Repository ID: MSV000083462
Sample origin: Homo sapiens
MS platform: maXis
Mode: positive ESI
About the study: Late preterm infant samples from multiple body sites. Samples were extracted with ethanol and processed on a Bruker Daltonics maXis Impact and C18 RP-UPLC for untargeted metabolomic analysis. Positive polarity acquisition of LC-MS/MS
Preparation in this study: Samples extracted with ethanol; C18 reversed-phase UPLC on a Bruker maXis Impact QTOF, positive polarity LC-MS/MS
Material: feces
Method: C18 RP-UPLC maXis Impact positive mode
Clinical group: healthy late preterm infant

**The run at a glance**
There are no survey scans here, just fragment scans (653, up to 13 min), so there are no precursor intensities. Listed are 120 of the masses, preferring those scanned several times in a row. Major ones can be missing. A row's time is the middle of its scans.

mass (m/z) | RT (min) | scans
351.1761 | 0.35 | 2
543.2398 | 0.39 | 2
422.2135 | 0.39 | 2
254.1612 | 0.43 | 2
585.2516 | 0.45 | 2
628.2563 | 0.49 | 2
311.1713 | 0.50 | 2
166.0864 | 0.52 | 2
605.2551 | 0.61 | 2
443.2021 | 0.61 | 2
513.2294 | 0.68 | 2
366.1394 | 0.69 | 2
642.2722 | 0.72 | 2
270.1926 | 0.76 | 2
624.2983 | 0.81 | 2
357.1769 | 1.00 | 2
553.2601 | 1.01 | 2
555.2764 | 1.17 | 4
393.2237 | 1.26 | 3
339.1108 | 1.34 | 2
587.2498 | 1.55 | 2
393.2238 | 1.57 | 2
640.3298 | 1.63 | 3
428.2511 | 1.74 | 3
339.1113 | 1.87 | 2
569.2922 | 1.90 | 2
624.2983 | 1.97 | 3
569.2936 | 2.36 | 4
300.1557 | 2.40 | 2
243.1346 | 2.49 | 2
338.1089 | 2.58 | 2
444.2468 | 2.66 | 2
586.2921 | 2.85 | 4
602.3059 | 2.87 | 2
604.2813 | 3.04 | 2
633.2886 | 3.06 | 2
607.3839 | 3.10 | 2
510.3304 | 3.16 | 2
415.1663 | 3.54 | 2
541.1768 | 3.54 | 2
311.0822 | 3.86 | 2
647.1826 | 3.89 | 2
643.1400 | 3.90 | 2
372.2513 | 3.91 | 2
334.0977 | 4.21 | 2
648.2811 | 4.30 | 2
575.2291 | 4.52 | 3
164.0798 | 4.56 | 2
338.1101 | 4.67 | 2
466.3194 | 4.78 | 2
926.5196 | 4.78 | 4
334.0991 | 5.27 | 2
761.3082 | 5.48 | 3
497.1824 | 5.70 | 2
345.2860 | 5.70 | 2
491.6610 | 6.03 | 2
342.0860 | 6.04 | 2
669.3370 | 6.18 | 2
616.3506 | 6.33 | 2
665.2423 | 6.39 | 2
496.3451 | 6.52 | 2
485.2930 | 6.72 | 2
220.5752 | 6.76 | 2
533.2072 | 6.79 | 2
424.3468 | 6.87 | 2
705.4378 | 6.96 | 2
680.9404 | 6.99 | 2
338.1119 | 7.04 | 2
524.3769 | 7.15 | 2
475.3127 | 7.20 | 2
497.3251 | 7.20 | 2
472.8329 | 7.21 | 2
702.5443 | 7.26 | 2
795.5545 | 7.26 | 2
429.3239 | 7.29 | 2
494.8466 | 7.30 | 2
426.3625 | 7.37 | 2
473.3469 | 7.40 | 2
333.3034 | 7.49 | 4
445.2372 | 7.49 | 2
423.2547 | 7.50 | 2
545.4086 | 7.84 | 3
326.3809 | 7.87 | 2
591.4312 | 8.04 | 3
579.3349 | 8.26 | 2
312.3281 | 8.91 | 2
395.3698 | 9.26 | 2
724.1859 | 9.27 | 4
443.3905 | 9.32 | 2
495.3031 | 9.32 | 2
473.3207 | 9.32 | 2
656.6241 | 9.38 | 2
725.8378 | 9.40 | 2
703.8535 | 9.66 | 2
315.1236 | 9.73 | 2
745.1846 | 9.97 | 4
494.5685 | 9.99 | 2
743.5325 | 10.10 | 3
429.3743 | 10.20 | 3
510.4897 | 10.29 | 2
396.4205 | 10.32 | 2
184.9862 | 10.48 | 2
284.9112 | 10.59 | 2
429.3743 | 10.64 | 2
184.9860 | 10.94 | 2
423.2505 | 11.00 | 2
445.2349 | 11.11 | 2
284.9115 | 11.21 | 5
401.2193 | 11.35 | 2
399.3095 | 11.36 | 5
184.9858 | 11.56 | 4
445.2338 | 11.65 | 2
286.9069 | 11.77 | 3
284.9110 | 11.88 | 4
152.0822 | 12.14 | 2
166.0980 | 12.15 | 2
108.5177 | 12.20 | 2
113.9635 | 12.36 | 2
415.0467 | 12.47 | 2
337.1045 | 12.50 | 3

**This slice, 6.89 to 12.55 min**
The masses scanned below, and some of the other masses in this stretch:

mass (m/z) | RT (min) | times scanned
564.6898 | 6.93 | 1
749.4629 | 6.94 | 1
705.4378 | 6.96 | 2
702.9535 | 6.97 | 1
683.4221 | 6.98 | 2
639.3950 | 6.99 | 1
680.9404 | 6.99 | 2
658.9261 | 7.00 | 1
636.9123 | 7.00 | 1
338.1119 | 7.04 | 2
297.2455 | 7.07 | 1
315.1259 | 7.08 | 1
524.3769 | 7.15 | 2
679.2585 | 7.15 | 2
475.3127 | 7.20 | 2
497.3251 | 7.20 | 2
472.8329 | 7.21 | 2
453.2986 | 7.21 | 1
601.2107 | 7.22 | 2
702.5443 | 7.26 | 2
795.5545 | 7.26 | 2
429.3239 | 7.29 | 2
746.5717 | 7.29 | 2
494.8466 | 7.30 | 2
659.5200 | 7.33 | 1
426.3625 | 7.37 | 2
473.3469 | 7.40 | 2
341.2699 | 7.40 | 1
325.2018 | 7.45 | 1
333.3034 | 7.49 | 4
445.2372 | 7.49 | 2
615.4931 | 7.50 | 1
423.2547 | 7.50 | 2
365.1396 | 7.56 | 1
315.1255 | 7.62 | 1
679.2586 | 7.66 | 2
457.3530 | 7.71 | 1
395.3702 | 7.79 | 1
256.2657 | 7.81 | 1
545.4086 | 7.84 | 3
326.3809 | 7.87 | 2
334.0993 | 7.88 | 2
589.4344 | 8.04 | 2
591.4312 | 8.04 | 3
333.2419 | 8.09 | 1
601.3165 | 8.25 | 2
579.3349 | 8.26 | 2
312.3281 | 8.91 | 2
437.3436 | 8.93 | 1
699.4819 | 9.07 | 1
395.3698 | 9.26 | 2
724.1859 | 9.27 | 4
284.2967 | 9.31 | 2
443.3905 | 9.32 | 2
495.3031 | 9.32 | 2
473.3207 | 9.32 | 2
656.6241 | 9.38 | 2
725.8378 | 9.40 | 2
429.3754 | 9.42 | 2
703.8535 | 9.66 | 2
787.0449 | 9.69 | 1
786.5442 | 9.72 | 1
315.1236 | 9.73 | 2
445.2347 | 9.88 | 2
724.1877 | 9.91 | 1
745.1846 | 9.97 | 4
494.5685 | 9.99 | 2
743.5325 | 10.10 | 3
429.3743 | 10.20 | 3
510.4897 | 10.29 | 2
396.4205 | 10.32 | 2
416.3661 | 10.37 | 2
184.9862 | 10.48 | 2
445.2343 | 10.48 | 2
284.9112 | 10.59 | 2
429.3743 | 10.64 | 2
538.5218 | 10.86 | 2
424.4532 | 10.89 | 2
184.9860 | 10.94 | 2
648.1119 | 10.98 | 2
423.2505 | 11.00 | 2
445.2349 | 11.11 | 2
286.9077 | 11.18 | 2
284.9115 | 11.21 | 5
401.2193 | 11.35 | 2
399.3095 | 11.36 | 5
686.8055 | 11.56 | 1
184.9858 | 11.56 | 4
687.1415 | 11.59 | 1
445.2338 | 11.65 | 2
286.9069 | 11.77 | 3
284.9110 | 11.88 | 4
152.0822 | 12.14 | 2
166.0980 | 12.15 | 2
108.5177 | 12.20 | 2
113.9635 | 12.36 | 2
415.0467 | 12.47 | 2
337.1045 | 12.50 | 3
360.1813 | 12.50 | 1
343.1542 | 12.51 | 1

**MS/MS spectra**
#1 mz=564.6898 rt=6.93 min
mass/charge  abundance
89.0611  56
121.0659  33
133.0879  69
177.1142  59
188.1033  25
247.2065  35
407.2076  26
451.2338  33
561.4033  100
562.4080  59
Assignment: Low-mass fragments fit 89.0611 C4H9O2+. Often a marker: 89.0611 (polyethylene glycol unit); isomers are possible.

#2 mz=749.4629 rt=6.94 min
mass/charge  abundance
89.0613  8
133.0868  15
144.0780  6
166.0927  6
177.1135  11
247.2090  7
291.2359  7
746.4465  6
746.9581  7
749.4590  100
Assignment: Low-mass fragments fit 89.0613 C4H9O2+. Often a marker: 89.0613 (polyethylene glycol unit); isomers are possible.

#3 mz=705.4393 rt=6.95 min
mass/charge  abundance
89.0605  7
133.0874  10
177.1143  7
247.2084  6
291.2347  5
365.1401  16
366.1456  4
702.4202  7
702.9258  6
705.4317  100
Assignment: Low-mass fragments fit 89.0605 C4H9O2+. Often a marker: 89.0605 (polyethylene glycol unit); isomers are possible.

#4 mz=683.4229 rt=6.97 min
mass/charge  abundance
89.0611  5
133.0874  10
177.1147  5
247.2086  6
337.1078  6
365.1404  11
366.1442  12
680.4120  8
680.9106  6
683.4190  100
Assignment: Low-mass fragments fit 89.0611 C4H9O2+. Often a marker: 89.0611 (polyethylene glycol unit); isomers are possible.

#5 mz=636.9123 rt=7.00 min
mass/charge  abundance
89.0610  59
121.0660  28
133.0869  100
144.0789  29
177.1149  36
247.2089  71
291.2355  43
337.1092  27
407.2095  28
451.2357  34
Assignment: Low-mass fragments fit 89.0610 C4H9O2+. Often a marker: 89.0610 (polyethylene glycol unit); isomers are possible.

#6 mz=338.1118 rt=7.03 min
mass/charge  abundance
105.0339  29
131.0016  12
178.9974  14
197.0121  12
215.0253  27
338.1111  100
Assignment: Tentative composition C18H18NaO5+. What was isolated is the M+1 isotope of that ion.

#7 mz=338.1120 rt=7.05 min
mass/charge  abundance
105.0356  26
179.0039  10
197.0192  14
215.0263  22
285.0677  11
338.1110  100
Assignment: Tentative composition C18H18NaO5+. What was isolated is the M+1 isotope of that ion.

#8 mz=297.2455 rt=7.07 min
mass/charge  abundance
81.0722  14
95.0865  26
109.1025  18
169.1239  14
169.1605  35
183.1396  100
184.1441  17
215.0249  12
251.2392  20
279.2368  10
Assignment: Likely formula C18H32O3 ([M+H]+, ion C18H33O3+).
Assigned peaks: 251.2392: C17H31O+; 183.1396: C11H19O2+; 169.1605: C11H21O+; 169.1239: C10H17O2+; 109.1025: C8H13+; 95.0865: C7H11+

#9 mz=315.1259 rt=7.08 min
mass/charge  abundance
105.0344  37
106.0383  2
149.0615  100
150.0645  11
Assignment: Likely Diethylene glycol dibenzoate, O=C(OCCOCCOC(=O)c1ccccc1)c1ccccc1 or a close isomer (C18H18O5, [M+H]+).
Candidates for C18H18O5 [M+H]+, with the chance of each: 45% Diethylene glycol dibenzoate, O=C(OCCOCCOC(=O)c1ccccc1)c1ccccc1; 55% other
Assigned peaks: 149.0615: C9H9O2+; 105.0344: C7H5O+

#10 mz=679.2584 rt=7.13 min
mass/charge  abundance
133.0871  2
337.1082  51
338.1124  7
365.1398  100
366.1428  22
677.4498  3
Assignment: Candidate ion formulas, none certain: C33H43O15+, score 0.35; C31H44NaO15+, score 0.09.

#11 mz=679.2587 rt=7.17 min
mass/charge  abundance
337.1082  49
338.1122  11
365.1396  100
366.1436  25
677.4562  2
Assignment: Candidate ion formulas, none certain: C33H43O15+, score 0.47; C31H44NaO15+, score 0.10.

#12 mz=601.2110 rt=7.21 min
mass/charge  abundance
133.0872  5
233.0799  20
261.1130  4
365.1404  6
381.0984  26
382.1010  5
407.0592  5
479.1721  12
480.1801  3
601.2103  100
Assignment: Not annotated.

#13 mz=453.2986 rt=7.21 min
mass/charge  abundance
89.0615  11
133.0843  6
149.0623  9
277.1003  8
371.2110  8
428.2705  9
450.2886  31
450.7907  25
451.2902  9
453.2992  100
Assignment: Tentative composition C27H42NaO4+. This ion alone may not settle the call.

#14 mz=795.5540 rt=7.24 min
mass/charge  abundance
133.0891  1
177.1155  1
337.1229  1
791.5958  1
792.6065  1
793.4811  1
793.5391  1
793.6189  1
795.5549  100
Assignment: Tentative composition C39H80NaO14+. This ion alone may not settle the call.

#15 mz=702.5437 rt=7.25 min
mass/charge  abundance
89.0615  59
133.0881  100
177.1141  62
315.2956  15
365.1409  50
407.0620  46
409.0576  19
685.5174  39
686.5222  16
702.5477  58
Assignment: Neutral losses: NH3 to 685.5174. Low-mass fragments fit 89.0615 C4H9O2+. Often a marker: 89.0615 (polyethylene glycol unit); isomers are possible.

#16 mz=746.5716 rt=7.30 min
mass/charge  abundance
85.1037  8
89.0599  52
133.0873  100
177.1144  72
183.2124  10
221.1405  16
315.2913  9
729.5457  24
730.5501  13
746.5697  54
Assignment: Tentative composition C37H80NO13+. This scan alone may not settle the call.
Candidates for C37H76O13 [M+NH4]+, with the chance of each: 28% CCCCCCCCCCCCCOCCOCCOCCOCCOCCOCCOCCOCCOCCOCCOCCOCCO; 72% other
Assigned peaks: 746.5697: precursor; 729.5457: C37H77O13+; 315.2913: C19H39O3+; 221.1405: C10H21O5+; 183.2124: C13H27+; 177.1144: C8H17O4+; 133.0873: C6H13O3+; 89.0599: C4H9O2+

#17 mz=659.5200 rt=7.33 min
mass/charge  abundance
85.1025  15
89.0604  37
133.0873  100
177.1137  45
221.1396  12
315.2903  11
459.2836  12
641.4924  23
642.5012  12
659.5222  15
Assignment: Candidate ion formulas, none certain: C36H71N2O8+, score 0.08. Low-mass fragments fit 89.0604 C4H9O2+, 85.1025 C6H13+. Often a marker: 89.0604 (polyethylene glycol unit); isomers are possible.

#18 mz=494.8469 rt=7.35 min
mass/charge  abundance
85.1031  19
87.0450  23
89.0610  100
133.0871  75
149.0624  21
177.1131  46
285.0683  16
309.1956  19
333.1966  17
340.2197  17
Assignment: Low-mass fragments fit 89.0610 C4H9O2+, 87.0450 C4H7O2+, 85.1031 C6H13+. Often a marker: 89.0610 (polyethylene glycol unit); isomers are possible.

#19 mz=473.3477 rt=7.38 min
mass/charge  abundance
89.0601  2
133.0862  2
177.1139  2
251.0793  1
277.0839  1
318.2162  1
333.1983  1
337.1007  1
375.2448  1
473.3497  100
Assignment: Tentative composition C26H49O7+.
Candidates for C26H48O7 [M+H]+, with the chance of each: 48% 2,2-dicyclohexyl-1,4,7,10,13,16,19-heptaoxacyclohenicosane, C1CCC(C2(C3CCCCC3)COCCOCCOCCOCCOCCOCCO2)CC1; 52% other

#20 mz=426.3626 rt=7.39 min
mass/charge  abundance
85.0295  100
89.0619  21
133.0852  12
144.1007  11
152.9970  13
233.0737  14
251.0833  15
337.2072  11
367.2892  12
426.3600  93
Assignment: Ion formula C25H48NO4+; adduct and structure open. Class: Fatty Acyls. This scan alone may not settle the call.
Assigned peaks: 426.3600: precursor; 367.2892: C22H39O4+; 144.1007: C7H14NO2+; 85.0295: C4H5O2+

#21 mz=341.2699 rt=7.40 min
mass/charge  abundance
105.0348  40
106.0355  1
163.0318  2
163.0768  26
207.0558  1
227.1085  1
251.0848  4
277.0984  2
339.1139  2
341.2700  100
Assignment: Candidate ion formulas, none certain: C20H37O4+, score 0.67. If right, neutral C20H36O4, [M+H]+. Assuming C20H37O4+: fragment formulas: 163.0768 C10H11O2+, 105.0348 C7H5O+.

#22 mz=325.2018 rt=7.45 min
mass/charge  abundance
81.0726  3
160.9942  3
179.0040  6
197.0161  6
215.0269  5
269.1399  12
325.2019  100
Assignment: Ion formula C16H30NaO5+; adduct and structure open. This ion alone may not settle the call.

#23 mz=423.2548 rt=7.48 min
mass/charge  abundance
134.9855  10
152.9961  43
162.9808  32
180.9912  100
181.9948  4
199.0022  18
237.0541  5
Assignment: Tentatively dibutyl 2-dibutoxyphosphorylbutanedioate, CCCCOC(=O)CC(C(=O)OCCCC)P(=O)(OCCCC)OCCCC (C20H39O7P, [M+H]+). This scan alone may not settle the call.
Candidates for C20H39O7P [M+H]+, with the chance of each: 52% dibutyl 2-dibutoxyphosphorylbutanedioate, CCCCOC(=O)CC(C(=O)OCCCC)P(=O)(OCCCC)OCCCC; 48% other
Assigned peaks: 237.0541: C8H14O6P+; 180.9912: C4H6O6P+; 162.9808: C4H4O5P+; 152.9961: C3H6O5P+; 134.9855: C3H4O4P+

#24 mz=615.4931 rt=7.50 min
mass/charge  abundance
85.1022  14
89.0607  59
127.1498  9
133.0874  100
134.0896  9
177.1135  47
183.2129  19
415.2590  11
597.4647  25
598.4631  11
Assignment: Candidate ion formulas, none certain: C34H67N2O7+, score 0.37. Neutral losses: NH3 to 598.4631. Low-mass fragments fit 127.1498 C9H19+, 89.0607 C4H9O2+, 85.1022 C6H13+. Often a marker: 89.0607 (polyethylene glycol unit); isomers are possible.

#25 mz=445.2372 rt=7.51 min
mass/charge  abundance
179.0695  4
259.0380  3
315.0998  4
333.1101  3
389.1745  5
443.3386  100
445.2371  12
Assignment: Comes out with scan 23, and together they fit one molecule, C20H39O7P, as [M+H]+ there and [M+Na]+ here. So this ion is probably C20H39NaO7P+.

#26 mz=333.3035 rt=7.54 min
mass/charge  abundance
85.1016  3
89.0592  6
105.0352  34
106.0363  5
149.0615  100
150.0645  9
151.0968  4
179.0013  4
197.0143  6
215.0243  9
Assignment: Tentative composition C19H41O4+. This scan alone may not settle the call. Much of the strong signal is not assigned to this ion.

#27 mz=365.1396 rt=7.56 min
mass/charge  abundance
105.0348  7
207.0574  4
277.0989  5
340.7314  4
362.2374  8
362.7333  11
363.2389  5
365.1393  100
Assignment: Tentative composition C20H22NaO5+. This scan alone may not settle the call.

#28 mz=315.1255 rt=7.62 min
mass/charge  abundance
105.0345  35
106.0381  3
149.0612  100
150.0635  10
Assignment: Likely Diethylene glycol dibenzoate, O=C(OCCOCCOC(=O)c1ccccc1)c1ccccc1 or a close isomer (C18H18O5, [M+H]+).
Candidates for C18H18O5 [M+H]+, with the chance of each: 45% Diethylene glycol dibenzoate, O=C(OCCOCCOC(=O)c1ccccc1)c1ccccc1; 55% other
Assigned peaks: 149.0612: C9H9O2+; 105.0345: C7H5O+

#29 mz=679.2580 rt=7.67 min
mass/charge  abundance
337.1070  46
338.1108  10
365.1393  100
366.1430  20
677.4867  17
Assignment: Candidate ion formulas, none certain: C33H43O15+, score 0.23; C40H39O10+, score 0.13.

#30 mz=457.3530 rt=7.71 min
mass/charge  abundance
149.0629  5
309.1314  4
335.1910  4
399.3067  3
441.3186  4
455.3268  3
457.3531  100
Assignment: Tentative composition C24H50NaO6+. This ion alone may not settle the call.

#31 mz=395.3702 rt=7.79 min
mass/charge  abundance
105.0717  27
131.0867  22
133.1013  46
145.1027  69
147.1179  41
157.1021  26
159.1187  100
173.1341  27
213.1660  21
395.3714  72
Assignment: Likely formula C29H50O2 ([M+H-2H2O]+, ion C29H47+).
Assigned peaks: 395.3714: precursor; 213.1660: C16H21+; 173.1341: C13H17+; 159.1187: C12H15+; 157.1021: C12H13+; 147.1179: C11H15+; 145.1027: C11H13+; 133.1013: C10H13+; 131.0867: C10H11+; 105.0717: C8H9+

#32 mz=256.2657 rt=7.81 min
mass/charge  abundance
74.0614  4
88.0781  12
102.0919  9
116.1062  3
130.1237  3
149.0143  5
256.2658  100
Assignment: Ion formula C16H34NO+; adduct and structure open. Class: Fatty Acyls.
Assigned peaks: 256.2658: precursor; 130.1237: C7H16NO+; 116.1062: C6H14NO+; 102.0919: C5H12NO+; 74.0614: C3H8NO+

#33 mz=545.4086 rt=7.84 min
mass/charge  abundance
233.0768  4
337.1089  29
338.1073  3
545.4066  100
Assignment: Tentative composition C28H58NaO8+. This ion alone may not settle the call.

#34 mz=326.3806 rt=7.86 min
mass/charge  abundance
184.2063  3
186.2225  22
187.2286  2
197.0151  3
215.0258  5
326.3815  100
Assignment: Tentatively Didecyl-dimethylammonium, CCCCCCCCCC[N+](C)(C)CCCCCCCCCC or a related isomer (C22H48N, [M]+).
Assigned peaks: 326.3815: precursor; 186.2225: C12H28N+; 184.2063: C12H26N+

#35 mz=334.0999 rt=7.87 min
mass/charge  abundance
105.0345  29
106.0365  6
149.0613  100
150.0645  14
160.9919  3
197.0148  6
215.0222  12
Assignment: Unknown.

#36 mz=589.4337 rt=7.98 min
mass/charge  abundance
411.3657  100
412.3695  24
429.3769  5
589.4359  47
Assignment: Tentative composition C30H62NaO9+. This ion alone may not settle the call.
Assigned peaks: 589.4359: precursor; 429.3769: C29H49O2+

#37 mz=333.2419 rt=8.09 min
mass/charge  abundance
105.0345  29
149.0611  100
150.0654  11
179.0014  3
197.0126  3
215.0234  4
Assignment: Tentative composition C21H33O3+.
Assigned peaks: 149.0611: C9H9O2+; 105.0345: C7H5O+

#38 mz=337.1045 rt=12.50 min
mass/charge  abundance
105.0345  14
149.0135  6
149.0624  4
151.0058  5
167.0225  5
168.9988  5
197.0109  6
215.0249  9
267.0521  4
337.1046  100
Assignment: Tentative composition C18H18NaO5+. This scan alone may not settle the call.

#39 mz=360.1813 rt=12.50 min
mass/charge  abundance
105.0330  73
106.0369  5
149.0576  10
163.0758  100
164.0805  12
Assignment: Tentatively Di(propylene glycol) dibenzoate, CC(COCC(C)OC(=O)c1ccccc1)OC(=O)c1ccccc1 (C20H22O5, [M+NH4]+).
Candidates for C20H22O5 [M+NH4]+, with the chance of each: 63% Di(propylene glycol) dibenzoate, CC(COCC(C)OC(=O)c1ccccc1)OC(=O)c1ccccc1; 14% 2-(2-benzoyloxypropoxy)propyl benzoate, CC(COC(=O)c1ccccc1)OCC(C)OC(=O)c1ccccc1; 6% 2-(1-benzoyloxypropan-2-yloxy)propyl benzoate, CC(COC(=O)c1ccccc1)OC(C)COC(=O)c1ccccc1; 4% 3-(3-benzoyloxypropoxy)propyl benzoate, O=C(OCCCOCCCOC(=O)c1ccccc1)c1ccccc1; 13% other
Assigned peaks: 163.0758: C10H11O2+; 105.0330: C7H5O+

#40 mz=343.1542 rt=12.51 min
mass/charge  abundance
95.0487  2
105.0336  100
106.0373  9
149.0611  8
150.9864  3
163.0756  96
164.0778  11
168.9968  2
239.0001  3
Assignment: Tentatively Di(propylene glycol) dibenzoate, CC(COCC(C)OC(=O)c1ccccc1)OC(=O)c1ccccc1 (C20H22O5, [M+H]+).
Candidates for C20H22O5 [M+H]+, with the chance of each: 60% Di(propylene glycol) dibenzoate, CC(COCC(C)OC(=O)c1ccccc1)OC(=O)c1ccccc1; 11% 2-(2-benzoyloxypropoxy)propyl benzoate, CC(COC(=O)c1ccccc1)OCC(C)OC(=O)c1ccccc1; 10% 3-(3-benzoyloxypropoxy)propyl benzoate, O=C(OCCCOCCCOC(=O)c1ccccc1)c1ccccc1; 9% 2-(1-benzoyloxypropan-2-yloxy)propyl benzoate, CC(COC(=O)c1ccccc1)OC(C)COC(=O)c1ccccc1; 10% other
Assigned peaks: 163.0756: C10H11O2+; 149.0611: C9H9O2+; 105.0336: C7H5O+

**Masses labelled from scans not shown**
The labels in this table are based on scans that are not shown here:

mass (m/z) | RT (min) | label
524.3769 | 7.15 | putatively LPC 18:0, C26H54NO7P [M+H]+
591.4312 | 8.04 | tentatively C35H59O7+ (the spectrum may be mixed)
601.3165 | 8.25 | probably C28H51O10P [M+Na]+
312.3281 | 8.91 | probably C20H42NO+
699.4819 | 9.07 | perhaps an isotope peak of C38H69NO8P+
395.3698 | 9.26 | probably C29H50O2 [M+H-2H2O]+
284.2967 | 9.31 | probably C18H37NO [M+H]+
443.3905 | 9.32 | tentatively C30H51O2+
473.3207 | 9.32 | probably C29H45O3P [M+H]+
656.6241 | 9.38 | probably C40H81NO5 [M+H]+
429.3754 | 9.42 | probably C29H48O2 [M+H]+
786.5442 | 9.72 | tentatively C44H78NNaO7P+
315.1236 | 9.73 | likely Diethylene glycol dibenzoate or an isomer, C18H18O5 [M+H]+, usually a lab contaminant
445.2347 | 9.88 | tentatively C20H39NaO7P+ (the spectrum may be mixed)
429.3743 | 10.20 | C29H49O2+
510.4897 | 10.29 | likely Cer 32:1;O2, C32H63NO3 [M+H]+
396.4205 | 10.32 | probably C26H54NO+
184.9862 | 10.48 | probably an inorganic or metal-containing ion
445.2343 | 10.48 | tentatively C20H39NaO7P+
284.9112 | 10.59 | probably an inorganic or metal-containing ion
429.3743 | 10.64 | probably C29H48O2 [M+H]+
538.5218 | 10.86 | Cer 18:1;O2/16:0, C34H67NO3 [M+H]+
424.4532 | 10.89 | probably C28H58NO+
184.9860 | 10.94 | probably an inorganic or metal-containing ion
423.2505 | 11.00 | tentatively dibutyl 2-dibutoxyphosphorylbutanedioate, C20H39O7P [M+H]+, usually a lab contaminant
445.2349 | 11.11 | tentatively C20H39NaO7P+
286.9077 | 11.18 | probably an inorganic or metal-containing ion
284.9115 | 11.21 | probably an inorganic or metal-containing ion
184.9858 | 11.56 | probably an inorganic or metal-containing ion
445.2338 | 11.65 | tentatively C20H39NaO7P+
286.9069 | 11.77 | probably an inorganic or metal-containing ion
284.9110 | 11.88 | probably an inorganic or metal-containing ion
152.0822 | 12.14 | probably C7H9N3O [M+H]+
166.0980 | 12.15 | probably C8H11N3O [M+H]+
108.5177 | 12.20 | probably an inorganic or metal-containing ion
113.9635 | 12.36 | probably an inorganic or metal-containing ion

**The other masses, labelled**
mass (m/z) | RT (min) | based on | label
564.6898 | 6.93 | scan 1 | unlabelled
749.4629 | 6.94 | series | likely an ethoxylated polymer, in a series 44.026 Da apart in neutral mass
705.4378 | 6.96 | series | likely an ethoxylated polymer, in a series 44.026 Da apart in neutral mass
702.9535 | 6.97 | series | likely an ethoxylated polymer, in a series 44.026 Da apart in neutral mass
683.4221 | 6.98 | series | likely an ethoxylated polymer, in a series 44.026 Da apart in neutral mass
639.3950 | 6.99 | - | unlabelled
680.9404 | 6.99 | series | likely an ethoxylated polymer, in a series 44.026 Da apart in neutral mass
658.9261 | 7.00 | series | likely an ethoxylated polymer, in a series 44.026 Da apart in neutral mass
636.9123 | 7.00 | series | likely an ethoxylated polymer, in a series 44.026 Da apart in neutral mass
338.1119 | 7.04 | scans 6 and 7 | perhaps an isotope peak of C18H18NaO5+
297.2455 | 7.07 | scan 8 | probably C18H32O3 [M+H]+
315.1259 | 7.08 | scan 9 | likely Diethylene glycol dibenzoate or an isomer, C18H18O5 [M+H]+, usually a lab contaminant
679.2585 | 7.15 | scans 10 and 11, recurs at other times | unlabelled (perhaps background, or a peak's tail)
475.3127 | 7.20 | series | likely an ethoxylated polymer, in a series 44.026 Da apart in neutral mass
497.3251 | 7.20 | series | likely an ethoxylated polymer, in a series 44.026 Da apart in neutral mass
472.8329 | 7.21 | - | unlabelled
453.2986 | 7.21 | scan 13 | tentatively C27H42NaO4+, in a PEG-type series, so probably a contaminant
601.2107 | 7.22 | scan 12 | unlabelled
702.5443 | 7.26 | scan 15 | unlabelled
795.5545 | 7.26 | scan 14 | tentatively C39H80NaO14+
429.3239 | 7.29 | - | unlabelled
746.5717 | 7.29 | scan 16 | tentatively C37H80NO13+
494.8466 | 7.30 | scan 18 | unlabelled
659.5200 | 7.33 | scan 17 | unlabelled
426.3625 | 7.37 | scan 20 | probably C25H48NO4+
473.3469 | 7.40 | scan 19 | tentatively C26H49O7+
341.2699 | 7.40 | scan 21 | unlabelled
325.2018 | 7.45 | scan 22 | probably C16H30NaO5+
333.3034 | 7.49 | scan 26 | tentatively C19H41O4+ (the spectrum may be mixed)
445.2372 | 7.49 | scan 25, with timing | probably [M+Na]+ of the molecule that gives 423.2547 (tentatively dibutyl 2-dibutoxyphosphorylbutanedioate), usually a lab contaminant
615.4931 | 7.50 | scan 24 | unlabelled
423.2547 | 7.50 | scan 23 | tentatively dibutyl 2-dibutoxyphosphorylbutanedioate, C20H39O7P [M+H]+, usually a lab contaminant
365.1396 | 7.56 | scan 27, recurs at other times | tentatively C20H22NaO5+ (perhaps background, or a peak's tail)
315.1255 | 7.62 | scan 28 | likely Diethylene glycol dibenzoate or an isomer, C18H18O5 [M+H]+, usually a lab contaminant
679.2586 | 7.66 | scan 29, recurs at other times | unlabelled (perhaps background, or a peak's tail)
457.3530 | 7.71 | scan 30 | tentatively C24H50NaO6+
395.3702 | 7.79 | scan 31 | probably C29H50O2 [M+H-2H2O]+
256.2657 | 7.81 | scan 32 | C16H34NO+
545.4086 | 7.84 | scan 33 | tentatively C28H58NaO8+
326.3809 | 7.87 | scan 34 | tentatively Didecyl-dimethylammonium or an isomer, C22H48N [M]+, usually a lab contaminant
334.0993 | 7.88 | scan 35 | unlabelled
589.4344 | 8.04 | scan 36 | tentatively C30H62NaO9+
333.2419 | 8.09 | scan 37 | tentatively C21H33O3+
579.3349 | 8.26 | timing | probably [M+H]+ of the molecule that gives 601.3165 (C28H51O10P)
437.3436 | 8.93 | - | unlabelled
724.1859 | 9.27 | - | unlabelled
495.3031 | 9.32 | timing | probably [M+Na]+ of the molecule that gives 473.3207 (C29H45O3P)
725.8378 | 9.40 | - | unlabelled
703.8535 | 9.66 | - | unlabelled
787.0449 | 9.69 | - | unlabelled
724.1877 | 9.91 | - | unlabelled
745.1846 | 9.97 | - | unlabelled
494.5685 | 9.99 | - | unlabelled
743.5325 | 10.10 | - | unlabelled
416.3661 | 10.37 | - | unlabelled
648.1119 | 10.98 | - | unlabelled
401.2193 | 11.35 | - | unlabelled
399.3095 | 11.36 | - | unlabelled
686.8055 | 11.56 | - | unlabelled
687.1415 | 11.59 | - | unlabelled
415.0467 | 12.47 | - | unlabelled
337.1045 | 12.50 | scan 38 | tentatively C18H18NaO5+
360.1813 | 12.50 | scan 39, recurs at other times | tentatively Di(propylene glycol) dibenzoate, C20H22O5 [M+NH4]+, usually a lab contaminant (perhaps background, or a peak's tail)
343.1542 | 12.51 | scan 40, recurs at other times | tentatively Di(propylene glycol) dibenzoate, C20H22O5 [M+H]+, usually a lab contaminant (perhaps background, or a peak's tail)

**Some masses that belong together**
- At 7.50 min, 2 masses probably come from one molecule, tentatively dibutyl 2-dibutoxyphosphorylbutanedioate (C20H39O7P), usually a lab contaminant: 423.2547 [M+H]+ and 445.2372 [M+Na]+.
- At 8.25 min, 2 masses probably come from one molecule, C28H51O10P: 601.3165 [M+Na]+ and 579.3349 [M+H]+.
- At 9.32 min, 2 masses probably come from one molecule, C29H45O3P: 473.3207 [M+H]+ and 495.3031 [M+Na]+.